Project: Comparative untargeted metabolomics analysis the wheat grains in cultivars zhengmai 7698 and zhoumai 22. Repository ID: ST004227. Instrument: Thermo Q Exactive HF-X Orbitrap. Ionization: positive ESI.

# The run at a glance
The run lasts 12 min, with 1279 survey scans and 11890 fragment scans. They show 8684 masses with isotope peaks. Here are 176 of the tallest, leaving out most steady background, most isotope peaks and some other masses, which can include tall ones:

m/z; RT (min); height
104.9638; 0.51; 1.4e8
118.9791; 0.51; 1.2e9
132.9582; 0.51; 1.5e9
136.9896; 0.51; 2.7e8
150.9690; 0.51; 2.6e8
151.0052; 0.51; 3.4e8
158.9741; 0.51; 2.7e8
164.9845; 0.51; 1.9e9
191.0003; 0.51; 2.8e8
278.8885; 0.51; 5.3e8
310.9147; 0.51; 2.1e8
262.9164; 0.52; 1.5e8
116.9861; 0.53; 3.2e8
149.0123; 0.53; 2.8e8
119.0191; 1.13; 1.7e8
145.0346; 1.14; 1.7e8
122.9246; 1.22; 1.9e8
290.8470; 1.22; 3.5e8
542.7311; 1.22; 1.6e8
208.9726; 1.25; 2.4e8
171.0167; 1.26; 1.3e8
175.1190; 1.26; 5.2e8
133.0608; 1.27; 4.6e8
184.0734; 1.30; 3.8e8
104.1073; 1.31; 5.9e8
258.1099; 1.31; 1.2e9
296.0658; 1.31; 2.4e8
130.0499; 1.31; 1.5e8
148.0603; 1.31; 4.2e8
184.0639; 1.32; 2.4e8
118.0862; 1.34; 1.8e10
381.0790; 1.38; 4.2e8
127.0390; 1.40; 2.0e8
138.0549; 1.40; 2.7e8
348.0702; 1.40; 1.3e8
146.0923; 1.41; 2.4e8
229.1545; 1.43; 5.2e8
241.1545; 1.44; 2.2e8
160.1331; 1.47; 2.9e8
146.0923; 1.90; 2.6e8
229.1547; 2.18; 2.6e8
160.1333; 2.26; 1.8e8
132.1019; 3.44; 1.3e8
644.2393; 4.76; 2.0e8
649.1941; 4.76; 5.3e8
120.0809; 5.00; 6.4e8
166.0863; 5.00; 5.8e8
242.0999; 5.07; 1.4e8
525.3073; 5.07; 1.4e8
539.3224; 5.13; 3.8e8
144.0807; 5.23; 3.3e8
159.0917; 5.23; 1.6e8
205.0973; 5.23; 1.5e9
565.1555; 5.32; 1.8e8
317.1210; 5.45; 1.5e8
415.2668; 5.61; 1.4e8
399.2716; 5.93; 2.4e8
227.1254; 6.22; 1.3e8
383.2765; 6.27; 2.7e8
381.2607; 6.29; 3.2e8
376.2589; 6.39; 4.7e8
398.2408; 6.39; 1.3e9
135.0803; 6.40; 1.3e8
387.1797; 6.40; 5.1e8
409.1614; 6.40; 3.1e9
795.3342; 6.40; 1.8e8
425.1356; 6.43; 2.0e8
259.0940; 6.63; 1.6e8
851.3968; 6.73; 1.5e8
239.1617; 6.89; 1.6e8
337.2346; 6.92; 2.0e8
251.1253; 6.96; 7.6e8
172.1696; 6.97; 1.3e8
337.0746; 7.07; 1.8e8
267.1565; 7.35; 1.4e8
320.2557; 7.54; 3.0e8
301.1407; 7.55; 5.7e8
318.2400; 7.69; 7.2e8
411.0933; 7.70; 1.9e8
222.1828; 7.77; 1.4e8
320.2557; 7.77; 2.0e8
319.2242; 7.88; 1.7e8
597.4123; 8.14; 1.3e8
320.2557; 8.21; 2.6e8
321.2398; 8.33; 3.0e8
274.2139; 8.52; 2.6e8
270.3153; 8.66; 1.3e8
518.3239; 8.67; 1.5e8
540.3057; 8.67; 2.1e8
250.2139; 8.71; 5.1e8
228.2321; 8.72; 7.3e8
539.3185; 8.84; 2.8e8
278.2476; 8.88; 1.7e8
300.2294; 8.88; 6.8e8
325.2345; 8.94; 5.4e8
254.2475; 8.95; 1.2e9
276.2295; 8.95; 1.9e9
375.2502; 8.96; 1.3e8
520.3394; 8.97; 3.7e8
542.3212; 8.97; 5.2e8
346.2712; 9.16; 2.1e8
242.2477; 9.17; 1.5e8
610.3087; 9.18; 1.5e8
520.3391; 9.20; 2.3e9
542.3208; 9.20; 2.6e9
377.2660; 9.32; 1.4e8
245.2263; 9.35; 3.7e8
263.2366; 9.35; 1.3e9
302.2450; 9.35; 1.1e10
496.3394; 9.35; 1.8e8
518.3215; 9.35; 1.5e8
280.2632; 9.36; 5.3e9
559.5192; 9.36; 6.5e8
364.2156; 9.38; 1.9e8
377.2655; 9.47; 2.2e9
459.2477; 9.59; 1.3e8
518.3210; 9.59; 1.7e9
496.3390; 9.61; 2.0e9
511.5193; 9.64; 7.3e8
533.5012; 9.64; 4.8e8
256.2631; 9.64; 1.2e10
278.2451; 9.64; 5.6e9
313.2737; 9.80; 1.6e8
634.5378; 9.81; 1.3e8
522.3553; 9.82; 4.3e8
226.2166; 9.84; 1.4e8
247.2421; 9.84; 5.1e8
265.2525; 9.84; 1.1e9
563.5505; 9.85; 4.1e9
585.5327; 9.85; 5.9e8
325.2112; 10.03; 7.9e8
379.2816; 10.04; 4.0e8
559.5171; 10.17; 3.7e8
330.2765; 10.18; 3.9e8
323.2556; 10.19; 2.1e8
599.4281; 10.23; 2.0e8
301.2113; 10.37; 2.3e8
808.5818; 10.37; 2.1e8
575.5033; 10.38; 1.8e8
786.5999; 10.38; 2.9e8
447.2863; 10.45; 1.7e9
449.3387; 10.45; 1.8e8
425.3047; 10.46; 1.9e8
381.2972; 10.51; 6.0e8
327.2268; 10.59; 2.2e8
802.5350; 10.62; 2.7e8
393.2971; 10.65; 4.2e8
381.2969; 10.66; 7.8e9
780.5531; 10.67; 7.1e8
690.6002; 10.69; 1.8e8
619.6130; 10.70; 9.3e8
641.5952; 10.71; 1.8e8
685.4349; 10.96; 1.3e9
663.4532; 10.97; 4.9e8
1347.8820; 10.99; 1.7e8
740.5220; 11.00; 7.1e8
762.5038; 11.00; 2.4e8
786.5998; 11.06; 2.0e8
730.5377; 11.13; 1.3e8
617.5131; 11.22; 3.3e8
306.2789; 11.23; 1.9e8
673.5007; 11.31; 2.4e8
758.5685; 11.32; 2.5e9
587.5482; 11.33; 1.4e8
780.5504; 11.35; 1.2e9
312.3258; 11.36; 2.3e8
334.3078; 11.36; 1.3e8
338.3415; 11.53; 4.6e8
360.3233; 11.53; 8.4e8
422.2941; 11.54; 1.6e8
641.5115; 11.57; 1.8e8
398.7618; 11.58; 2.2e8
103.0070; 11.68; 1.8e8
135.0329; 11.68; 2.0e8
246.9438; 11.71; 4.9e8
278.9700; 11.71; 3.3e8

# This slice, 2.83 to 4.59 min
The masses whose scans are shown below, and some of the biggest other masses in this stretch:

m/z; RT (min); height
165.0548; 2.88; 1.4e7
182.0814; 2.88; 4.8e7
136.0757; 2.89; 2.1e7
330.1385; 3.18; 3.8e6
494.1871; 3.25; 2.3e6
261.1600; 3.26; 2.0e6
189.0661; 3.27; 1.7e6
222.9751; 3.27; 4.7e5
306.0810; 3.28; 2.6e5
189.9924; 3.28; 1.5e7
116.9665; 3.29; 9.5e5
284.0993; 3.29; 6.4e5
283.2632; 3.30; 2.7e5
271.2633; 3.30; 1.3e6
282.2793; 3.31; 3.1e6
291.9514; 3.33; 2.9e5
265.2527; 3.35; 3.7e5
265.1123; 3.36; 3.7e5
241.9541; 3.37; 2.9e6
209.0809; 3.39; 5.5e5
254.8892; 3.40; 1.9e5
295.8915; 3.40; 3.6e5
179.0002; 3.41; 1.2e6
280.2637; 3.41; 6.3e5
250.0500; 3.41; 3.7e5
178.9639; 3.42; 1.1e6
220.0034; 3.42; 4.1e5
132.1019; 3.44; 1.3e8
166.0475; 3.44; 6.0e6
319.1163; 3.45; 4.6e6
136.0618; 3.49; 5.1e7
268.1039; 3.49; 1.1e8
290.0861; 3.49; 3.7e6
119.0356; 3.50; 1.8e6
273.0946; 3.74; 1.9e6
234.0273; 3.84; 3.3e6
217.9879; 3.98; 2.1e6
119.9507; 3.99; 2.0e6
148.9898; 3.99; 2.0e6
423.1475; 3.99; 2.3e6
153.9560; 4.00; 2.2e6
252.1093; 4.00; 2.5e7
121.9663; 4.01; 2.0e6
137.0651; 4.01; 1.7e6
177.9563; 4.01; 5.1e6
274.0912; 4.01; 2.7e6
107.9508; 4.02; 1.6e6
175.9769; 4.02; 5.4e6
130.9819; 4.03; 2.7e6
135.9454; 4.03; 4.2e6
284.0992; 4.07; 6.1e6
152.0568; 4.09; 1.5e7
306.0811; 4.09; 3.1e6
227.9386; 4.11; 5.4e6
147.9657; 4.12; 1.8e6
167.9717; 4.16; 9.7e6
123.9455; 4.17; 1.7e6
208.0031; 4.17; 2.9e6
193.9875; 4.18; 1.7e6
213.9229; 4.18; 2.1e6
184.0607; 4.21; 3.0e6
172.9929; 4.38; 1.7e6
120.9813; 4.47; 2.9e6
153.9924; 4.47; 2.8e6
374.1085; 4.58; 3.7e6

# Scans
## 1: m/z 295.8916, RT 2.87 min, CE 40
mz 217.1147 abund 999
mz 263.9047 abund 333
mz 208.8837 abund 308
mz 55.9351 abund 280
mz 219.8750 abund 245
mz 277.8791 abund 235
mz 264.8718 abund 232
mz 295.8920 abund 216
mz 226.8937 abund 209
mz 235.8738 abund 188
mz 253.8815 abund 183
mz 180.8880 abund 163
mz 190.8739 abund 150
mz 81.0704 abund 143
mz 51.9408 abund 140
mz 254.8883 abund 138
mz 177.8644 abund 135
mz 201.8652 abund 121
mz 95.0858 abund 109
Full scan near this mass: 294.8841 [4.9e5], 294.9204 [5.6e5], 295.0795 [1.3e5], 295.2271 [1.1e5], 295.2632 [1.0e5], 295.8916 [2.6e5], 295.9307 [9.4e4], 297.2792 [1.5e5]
Reads as inorganic or metal-containing ion. Estimated probability 0.65. The spectrum may be mixed.

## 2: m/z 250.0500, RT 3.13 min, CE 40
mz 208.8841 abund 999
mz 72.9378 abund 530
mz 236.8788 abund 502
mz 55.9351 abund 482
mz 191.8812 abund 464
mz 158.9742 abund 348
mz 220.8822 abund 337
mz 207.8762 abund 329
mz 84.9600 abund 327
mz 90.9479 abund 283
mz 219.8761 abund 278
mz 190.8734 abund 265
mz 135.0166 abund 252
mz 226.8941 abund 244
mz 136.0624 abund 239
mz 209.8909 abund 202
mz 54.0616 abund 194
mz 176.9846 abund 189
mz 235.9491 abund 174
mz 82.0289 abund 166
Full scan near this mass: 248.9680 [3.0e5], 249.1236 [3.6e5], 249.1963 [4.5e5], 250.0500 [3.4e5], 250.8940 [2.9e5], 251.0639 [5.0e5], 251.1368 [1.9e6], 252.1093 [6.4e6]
Reads as inorganic or metal-containing ion. Estimated probability 0.80.

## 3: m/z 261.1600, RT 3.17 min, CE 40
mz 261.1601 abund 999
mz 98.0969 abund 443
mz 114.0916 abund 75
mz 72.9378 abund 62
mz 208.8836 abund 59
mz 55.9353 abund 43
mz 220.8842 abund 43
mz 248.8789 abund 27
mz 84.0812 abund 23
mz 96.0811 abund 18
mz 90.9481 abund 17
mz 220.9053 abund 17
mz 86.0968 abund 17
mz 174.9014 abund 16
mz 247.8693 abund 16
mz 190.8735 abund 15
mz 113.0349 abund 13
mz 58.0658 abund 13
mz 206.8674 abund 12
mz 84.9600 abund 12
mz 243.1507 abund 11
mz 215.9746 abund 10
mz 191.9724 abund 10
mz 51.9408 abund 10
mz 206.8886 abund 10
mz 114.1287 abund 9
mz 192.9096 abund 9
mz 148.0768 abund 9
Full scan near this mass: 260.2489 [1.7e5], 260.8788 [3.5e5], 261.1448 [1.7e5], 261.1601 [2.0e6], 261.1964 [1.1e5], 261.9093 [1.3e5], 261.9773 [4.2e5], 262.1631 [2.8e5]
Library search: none. Tentative formulas, best first: C15H21N2O2+ 0.79. The first would be C15H20N2O2 as [M+H]+. If C15H21N2O2+: fragment formulas: 114.0916 C6H12NO+, 98.0969 C6H12N+, 96.0811 C6H10N+, 84.0812 C5H10N+.

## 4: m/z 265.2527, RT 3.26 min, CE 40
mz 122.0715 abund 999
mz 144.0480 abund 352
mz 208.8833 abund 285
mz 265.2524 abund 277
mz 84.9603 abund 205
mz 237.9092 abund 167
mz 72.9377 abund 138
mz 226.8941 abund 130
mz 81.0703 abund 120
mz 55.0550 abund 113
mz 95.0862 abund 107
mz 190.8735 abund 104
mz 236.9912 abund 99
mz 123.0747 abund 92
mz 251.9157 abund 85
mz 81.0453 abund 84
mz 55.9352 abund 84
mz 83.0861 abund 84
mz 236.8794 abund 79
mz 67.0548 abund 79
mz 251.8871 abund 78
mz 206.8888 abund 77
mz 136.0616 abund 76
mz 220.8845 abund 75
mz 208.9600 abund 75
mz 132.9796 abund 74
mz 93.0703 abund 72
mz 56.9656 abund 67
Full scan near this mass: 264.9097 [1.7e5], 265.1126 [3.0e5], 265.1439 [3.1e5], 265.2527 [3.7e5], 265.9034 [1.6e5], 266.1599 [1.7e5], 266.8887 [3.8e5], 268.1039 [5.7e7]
The ion is C18H33O+. This ion alone may not settle the call. The spectrum may be mixed.

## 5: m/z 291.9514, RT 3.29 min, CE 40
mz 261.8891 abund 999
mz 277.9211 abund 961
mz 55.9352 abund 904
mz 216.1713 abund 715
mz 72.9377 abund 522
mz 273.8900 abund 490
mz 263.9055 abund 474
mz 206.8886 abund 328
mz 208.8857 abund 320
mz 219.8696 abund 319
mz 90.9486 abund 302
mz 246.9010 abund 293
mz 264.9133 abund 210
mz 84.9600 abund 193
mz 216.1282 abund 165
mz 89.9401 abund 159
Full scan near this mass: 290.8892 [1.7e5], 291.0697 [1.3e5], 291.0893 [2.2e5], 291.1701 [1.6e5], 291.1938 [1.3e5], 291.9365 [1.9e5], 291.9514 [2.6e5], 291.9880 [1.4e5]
Reads as inorganic or metal-containing ion. Estimated probability 0.80. The spectrum may be mixed.

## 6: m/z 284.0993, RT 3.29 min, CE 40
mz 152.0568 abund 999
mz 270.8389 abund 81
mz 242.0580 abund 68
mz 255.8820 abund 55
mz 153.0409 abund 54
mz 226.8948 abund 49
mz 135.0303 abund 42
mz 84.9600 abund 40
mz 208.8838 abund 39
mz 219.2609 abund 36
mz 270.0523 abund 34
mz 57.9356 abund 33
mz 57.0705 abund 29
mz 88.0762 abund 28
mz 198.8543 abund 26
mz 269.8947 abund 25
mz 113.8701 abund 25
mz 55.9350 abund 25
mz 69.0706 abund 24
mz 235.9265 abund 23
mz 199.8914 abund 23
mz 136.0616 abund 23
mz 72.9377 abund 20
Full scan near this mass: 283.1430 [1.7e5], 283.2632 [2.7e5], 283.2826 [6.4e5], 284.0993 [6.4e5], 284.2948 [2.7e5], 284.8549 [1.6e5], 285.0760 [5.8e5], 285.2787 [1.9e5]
Likely formula C10H13N5O5 ([M+H]+, ion C10H14N5O5+). This ion alone may not settle the call. Estimated probability 0.90. The spectrum may be mixed.
Assigned peaks:
135.0303 C5H3N4O+
152.0568 C5H6N5O+
153.0409 C5H5N4O2+

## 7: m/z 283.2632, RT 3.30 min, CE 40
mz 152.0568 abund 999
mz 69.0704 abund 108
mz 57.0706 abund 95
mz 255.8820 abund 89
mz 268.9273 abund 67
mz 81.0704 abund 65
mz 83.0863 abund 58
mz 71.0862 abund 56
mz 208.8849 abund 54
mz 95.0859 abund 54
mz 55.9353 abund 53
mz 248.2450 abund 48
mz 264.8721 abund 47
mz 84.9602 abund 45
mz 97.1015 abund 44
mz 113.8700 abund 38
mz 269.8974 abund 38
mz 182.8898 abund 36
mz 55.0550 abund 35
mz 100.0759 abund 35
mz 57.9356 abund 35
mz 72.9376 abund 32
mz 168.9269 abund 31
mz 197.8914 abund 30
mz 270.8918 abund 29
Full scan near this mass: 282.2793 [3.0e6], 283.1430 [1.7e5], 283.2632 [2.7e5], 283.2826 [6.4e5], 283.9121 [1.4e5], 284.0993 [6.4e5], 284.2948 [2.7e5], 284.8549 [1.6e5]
Tentative composition C18H35O2+. This spectrum alone may not be enough to confirm it. Some main peaks are unassigned, so the spectrum may be mixed. The spectrum may be mixed.

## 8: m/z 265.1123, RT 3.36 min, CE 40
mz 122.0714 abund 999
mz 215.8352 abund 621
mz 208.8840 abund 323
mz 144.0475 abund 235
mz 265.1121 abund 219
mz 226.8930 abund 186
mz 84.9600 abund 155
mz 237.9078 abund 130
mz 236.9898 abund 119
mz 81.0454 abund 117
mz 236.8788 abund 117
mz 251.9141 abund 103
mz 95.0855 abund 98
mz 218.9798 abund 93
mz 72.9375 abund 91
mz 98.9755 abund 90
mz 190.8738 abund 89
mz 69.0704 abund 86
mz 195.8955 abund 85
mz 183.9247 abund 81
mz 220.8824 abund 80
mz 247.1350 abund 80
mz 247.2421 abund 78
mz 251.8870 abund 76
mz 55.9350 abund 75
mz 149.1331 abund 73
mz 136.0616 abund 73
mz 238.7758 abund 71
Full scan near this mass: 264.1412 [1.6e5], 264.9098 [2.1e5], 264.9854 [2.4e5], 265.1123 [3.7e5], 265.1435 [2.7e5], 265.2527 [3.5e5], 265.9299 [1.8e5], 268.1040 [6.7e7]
Tentative composition C12H17N4OS+. The spectrum may be mixed.

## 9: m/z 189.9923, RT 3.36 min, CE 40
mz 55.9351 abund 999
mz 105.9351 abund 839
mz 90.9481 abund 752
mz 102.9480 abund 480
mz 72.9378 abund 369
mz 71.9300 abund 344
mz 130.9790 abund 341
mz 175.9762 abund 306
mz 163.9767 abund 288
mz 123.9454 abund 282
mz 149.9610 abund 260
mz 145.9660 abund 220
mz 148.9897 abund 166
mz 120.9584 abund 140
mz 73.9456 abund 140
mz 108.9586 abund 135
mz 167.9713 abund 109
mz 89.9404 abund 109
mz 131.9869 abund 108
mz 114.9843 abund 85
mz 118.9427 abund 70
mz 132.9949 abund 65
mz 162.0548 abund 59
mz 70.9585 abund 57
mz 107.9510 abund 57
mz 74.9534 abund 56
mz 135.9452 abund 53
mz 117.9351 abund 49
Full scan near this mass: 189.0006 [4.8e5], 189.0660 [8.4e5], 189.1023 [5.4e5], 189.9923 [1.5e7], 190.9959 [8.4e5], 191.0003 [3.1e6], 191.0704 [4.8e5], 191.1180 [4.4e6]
Reads as inorganic or metal-containing ion. Estimated probability 0.80.

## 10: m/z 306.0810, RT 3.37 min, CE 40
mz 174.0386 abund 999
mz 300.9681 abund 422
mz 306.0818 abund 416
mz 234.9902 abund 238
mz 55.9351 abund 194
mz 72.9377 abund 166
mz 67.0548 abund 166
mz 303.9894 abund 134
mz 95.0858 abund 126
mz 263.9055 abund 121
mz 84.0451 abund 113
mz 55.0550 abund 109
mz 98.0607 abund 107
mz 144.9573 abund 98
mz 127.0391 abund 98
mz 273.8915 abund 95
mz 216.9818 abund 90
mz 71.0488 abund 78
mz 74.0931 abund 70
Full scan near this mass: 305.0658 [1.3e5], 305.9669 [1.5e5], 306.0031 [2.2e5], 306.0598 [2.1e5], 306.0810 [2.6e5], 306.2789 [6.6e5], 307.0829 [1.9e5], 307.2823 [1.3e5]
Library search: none. No formula scored well. Losses from the precursor: C5H8O4 to 174.0386. Small ions: 127.0391 C6H7O3+, 98.0607 C5H8NO+, 95.0858 C7H11+, 84.0451 C4H6NO+, 67.0548 C5H7+, 55.0550 C4H7+. The spectrum may be mixed.

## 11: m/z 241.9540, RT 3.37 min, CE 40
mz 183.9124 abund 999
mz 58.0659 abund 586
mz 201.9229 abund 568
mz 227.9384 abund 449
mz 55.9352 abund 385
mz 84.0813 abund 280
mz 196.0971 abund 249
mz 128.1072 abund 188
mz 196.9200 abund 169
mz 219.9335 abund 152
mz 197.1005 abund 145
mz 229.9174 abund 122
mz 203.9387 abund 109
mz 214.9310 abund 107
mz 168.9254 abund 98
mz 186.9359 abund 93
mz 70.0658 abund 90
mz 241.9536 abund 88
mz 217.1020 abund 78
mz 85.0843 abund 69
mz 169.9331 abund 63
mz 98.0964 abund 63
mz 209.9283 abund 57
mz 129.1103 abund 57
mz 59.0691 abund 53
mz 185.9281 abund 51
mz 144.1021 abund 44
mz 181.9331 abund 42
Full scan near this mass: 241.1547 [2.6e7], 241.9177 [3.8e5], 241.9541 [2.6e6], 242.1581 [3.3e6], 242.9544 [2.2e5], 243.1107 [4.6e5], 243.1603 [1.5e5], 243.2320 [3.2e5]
Reads as iron adduct ion (FeC4H10O6S+). Estimated probability 0.90. The spectrum may be mixed.

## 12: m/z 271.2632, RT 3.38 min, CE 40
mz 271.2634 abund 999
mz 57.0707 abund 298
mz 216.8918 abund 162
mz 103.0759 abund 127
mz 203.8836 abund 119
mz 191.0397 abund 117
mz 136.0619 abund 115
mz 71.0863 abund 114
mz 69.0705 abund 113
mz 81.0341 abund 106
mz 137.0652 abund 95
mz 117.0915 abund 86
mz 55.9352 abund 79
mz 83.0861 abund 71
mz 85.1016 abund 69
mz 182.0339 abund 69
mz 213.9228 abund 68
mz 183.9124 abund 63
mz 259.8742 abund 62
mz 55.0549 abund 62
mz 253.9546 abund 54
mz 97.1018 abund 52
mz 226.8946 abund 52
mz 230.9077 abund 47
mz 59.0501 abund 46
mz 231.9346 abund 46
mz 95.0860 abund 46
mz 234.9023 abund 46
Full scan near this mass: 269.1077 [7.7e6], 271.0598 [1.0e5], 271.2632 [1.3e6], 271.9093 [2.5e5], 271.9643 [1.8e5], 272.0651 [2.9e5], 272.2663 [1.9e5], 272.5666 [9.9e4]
Likely formula C17H34O2 ([M+H]+, ion C17H35O2+).

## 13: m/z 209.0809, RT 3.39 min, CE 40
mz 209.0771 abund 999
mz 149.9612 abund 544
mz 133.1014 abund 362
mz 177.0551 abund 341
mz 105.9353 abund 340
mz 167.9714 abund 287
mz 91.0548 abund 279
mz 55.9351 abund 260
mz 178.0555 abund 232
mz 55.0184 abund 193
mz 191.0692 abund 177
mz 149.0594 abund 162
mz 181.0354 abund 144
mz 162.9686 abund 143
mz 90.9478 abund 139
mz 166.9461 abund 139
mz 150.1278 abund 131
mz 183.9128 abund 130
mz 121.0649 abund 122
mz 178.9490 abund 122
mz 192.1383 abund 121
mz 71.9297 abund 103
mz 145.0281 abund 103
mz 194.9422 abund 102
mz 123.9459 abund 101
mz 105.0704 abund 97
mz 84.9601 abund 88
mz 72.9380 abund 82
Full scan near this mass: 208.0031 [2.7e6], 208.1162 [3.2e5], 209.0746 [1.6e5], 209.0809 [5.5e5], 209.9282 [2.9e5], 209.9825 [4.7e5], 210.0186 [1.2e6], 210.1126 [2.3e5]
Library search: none. No formula scored well. Losses from the precursor: CH4O to 177.0551. Small ions: 133.1014 C10H13+, 105.0704 C8H9+, 91.0548 C7H7+, 55.0184 C3H3O+. The spectrum may be mixed.

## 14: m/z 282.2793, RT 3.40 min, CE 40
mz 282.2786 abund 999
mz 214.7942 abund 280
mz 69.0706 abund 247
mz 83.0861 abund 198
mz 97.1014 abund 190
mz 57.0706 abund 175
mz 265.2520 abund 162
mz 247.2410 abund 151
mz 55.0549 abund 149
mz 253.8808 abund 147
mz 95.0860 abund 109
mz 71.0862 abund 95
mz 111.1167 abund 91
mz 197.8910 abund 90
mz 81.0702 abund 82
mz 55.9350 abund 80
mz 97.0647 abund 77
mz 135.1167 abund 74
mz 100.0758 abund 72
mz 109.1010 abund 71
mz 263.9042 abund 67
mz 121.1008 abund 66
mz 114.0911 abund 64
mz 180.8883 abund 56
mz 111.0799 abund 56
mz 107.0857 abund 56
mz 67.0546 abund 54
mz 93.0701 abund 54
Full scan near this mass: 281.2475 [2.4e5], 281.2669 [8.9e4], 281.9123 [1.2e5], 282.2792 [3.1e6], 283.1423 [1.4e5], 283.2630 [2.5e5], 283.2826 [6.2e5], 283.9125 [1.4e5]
The ion is C18H36NO+. Estimated probability 0.98.
Assigned peaks:
55.0549 C4H7+
57.0706 C4H9+
67.0546 C5H7+
69.0706 C5H9+
71.0862 C5H11+
81.0702 C6H9+
83.0861 C6H11+
93.0701 C7H9+
95.0860 C7H11+
97.0647 C6H9O+
97.1014 C7H13+
100.0758 C5H10NO+
107.0857 C8H11+
109.1010 C8H13+
111.0799 C7H11O+
111.1167 C8H15+
114.0911 C6H12NO+
121.1008 C9H13+
135.1167 C10H15+
282.2786 C18H36NO+ precursor

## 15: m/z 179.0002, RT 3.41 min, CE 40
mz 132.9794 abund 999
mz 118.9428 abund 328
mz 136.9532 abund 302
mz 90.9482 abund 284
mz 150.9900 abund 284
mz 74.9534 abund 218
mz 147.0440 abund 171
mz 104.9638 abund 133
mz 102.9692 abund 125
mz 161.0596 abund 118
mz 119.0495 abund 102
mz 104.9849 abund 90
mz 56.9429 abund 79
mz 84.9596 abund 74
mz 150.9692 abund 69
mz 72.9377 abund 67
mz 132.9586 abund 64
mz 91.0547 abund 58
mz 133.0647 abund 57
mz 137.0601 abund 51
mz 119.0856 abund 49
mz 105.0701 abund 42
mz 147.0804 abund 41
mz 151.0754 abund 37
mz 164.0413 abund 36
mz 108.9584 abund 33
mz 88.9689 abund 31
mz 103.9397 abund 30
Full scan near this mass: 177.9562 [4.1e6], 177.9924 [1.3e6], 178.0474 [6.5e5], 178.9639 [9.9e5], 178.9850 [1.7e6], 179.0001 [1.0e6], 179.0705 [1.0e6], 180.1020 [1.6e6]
Reads as inorganic or metal-containing ion. Estimated probability 0.80. The spectrum may be mixed.

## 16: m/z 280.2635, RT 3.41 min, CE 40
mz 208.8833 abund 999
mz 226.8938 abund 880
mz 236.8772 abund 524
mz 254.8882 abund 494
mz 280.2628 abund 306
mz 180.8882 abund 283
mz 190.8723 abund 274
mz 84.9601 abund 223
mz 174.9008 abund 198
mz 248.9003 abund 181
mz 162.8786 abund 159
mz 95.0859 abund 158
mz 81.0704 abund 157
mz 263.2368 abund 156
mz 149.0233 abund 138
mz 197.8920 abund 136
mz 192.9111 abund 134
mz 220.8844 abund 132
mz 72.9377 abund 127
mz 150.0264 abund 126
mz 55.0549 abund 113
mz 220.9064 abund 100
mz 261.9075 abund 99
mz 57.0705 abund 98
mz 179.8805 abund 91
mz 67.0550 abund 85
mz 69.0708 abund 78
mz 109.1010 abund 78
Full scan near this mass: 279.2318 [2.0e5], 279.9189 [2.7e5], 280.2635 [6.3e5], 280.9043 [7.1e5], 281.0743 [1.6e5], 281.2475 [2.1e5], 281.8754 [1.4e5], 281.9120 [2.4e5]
Tentative composition C18H34NO+. This spectrum alone may not be enough to confirm it. Some main peaks are unassigned, so the spectrum may be mixed. The spectrum may be mixed.

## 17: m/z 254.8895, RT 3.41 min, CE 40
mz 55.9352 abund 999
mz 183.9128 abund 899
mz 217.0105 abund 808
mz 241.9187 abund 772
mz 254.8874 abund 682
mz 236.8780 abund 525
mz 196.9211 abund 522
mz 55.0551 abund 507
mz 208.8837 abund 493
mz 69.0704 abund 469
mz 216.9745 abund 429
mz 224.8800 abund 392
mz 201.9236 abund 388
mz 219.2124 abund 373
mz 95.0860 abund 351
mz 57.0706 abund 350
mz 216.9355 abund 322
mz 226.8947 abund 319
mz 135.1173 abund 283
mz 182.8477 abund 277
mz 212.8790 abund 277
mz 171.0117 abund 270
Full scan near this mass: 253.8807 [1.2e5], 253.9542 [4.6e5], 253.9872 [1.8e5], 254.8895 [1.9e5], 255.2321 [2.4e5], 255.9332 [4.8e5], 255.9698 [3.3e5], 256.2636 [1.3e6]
Reads as inorganic or metal-containing ion. Estimated probability 0.65. The spectrum may be mixed.

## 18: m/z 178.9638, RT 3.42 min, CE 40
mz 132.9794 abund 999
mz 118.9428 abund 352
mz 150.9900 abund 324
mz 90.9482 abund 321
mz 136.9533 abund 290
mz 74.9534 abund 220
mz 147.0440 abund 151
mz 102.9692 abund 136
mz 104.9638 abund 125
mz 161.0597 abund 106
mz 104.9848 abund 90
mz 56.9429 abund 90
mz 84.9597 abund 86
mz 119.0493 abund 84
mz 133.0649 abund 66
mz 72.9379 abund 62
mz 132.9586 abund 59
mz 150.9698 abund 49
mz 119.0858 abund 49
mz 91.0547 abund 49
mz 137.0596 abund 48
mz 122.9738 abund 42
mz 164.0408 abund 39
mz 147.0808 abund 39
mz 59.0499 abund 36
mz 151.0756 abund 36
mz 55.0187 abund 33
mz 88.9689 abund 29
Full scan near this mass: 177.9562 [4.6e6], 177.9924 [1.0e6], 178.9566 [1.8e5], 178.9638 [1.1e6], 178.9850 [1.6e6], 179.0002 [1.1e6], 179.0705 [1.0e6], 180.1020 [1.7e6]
Reads as inorganic or metal-containing ion. Estimated probability 0.80. The spectrum may be mixed.

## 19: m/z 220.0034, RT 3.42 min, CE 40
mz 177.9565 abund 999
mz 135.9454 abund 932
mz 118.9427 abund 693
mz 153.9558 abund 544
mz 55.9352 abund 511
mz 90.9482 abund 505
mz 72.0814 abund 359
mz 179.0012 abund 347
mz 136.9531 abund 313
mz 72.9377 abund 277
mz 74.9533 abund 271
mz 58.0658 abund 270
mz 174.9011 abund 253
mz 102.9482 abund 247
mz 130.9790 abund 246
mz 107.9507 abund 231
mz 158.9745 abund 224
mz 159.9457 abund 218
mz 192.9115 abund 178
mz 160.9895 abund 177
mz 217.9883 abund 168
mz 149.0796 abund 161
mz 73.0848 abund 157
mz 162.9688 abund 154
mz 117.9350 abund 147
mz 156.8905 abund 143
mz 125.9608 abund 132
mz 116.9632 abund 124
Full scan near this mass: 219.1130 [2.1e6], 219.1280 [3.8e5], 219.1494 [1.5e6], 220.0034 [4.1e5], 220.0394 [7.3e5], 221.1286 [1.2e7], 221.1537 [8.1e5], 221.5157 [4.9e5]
Reads as inorganic or metal-containing ion. Estimated probability 0.80. The spectrum may be mixed.

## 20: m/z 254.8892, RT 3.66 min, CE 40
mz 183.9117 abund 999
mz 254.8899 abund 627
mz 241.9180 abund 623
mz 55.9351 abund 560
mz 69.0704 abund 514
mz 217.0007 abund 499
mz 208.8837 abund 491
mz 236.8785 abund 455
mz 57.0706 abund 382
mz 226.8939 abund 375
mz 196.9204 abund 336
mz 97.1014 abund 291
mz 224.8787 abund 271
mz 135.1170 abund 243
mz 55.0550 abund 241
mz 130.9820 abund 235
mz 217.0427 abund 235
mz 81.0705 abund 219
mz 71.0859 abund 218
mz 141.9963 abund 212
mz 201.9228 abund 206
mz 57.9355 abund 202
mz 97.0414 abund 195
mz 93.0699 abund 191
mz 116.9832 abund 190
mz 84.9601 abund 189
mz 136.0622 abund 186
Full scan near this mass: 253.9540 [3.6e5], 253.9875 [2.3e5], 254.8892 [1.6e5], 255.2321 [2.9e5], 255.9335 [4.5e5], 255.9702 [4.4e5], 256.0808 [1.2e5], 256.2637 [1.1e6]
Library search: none. No formula scored well. Losses from the precursor: H2O to 236.8785, CO to 226.8939, CH2O2 to 208.8837. The spectrum may be mixed.

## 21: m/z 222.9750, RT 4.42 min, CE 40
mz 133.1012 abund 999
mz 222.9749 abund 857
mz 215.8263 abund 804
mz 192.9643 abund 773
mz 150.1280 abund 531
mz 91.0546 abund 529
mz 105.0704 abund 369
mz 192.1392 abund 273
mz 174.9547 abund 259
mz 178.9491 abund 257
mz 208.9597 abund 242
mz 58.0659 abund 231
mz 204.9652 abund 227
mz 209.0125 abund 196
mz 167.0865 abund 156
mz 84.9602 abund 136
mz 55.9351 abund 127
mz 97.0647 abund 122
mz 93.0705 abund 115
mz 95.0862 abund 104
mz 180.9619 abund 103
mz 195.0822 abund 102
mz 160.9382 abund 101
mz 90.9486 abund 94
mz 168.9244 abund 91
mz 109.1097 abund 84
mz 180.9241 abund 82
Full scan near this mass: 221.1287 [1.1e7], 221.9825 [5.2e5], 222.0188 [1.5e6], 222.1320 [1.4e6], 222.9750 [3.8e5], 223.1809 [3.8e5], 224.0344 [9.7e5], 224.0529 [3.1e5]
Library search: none. No formula scored well. Losses from the precursor: CH2O to 192.9643. The spectrum may be mixed.

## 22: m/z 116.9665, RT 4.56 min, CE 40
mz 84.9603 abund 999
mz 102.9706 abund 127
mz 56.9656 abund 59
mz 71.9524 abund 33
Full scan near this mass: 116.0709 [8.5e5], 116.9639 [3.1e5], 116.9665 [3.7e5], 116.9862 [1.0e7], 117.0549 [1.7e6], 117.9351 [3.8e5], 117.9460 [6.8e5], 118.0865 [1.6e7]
Reads as inorganic or metal-containing ion. Estimated probability 0.80. The spectrum may be mixed.

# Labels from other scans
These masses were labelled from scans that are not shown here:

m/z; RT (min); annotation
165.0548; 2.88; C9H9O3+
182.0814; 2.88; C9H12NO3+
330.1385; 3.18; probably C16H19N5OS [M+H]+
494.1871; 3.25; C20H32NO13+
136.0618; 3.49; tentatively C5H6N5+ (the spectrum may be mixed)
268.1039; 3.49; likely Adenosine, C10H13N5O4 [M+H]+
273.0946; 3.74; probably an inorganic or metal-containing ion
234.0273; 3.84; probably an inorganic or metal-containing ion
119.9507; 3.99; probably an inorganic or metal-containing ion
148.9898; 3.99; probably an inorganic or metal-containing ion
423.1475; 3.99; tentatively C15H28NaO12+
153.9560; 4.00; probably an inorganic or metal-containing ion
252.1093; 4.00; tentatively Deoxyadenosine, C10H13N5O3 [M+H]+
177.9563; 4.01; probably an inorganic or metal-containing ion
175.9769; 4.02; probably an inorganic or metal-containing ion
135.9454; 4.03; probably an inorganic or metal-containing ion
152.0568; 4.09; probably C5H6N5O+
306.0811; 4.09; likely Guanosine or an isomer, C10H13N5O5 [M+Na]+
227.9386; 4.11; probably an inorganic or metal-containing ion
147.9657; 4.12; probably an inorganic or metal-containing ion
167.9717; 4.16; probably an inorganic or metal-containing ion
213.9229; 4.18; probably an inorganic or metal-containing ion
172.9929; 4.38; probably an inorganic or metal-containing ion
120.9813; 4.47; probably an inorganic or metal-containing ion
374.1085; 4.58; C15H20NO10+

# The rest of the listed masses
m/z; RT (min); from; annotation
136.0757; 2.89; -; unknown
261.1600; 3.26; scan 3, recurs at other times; unknown (perhaps background, or a peak's tail)
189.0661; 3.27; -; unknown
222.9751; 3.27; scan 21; unknown
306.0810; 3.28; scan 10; unknown
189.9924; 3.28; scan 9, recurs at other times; probably an inorganic or metal-containing ion (perhaps background, or a peak's tail)
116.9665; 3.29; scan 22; probably an inorganic or metal-containing ion
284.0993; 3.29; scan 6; probably C10H13N5O5 [M+H]+ (the spectrum may be mixed)
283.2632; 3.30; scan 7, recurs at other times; tentatively C18H35O2+ (the spectrum may be mixed) (perhaps background, or a peak's tail)
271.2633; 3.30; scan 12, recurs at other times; probably C17H34O2 [M+H]+ (perhaps background, or a peak's tail)
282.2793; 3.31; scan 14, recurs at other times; C18H36NO+ (perhaps background, or a peak's tail)
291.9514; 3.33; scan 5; probably an inorganic or metal-containing ion
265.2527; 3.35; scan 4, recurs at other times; probably C18H33O+ (the spectrum may be mixed) (perhaps background, or a peak's tail)
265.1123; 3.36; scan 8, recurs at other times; tentatively C12H17N4OS+ (the spectrum may be mixed) (perhaps background, or a peak's tail)
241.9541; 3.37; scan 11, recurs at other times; probably an iron adduct ion (perhaps background, or a peak's tail)
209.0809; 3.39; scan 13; unknown
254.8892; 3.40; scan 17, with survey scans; probably an isotope peak of 252.8946
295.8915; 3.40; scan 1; probably an inorganic or metal-containing ion
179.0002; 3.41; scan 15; probably an inorganic or metal-containing ion
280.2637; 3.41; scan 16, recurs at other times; tentatively C18H34NO+ (the spectrum may be mixed) (perhaps background, or a peak's tail)
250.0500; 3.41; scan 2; probably an inorganic or metal-containing ion
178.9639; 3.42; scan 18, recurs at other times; probably an inorganic or metal-containing ion (perhaps background, or a peak's tail)
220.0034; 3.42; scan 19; probably an inorganic or metal-containing ion
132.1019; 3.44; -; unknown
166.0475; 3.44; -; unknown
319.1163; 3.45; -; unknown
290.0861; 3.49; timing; probably [M+Na]+ of the molecule that gives 268.1039 (likely Adenosine)
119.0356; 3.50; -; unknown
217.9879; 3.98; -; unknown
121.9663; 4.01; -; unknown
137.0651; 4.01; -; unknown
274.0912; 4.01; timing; probably [M+Na]+ of the molecule that gives 252.1093 (tentatively Deoxyadenosine)
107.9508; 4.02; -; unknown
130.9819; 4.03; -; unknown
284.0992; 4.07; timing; probably [M+H]+ of the molecule that gives 306.0811 (likely Guanosine or an isomer)
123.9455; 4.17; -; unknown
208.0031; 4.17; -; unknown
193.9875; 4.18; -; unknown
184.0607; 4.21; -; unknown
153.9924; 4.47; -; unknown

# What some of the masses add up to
- At 3.49 min, 2 masses probably come from one molecule, likely Adenosine (C10H13N5O4): 268.1039 [M+H]+ and 290.0861 [M+Na]+.
- At 4.00 min, 2 masses probably come from one molecule, tentatively Deoxyadenosine (C10H13N5O3): 252.1093 [M+H]+ and 274.0912 [M+Na]+.
- At 4.09 min, 2 masses probably come from one molecule, likely Guanosine or an isomer (C10H13N5O5): 306.0811 [M+Na]+ and 284.0992 [M+H]+.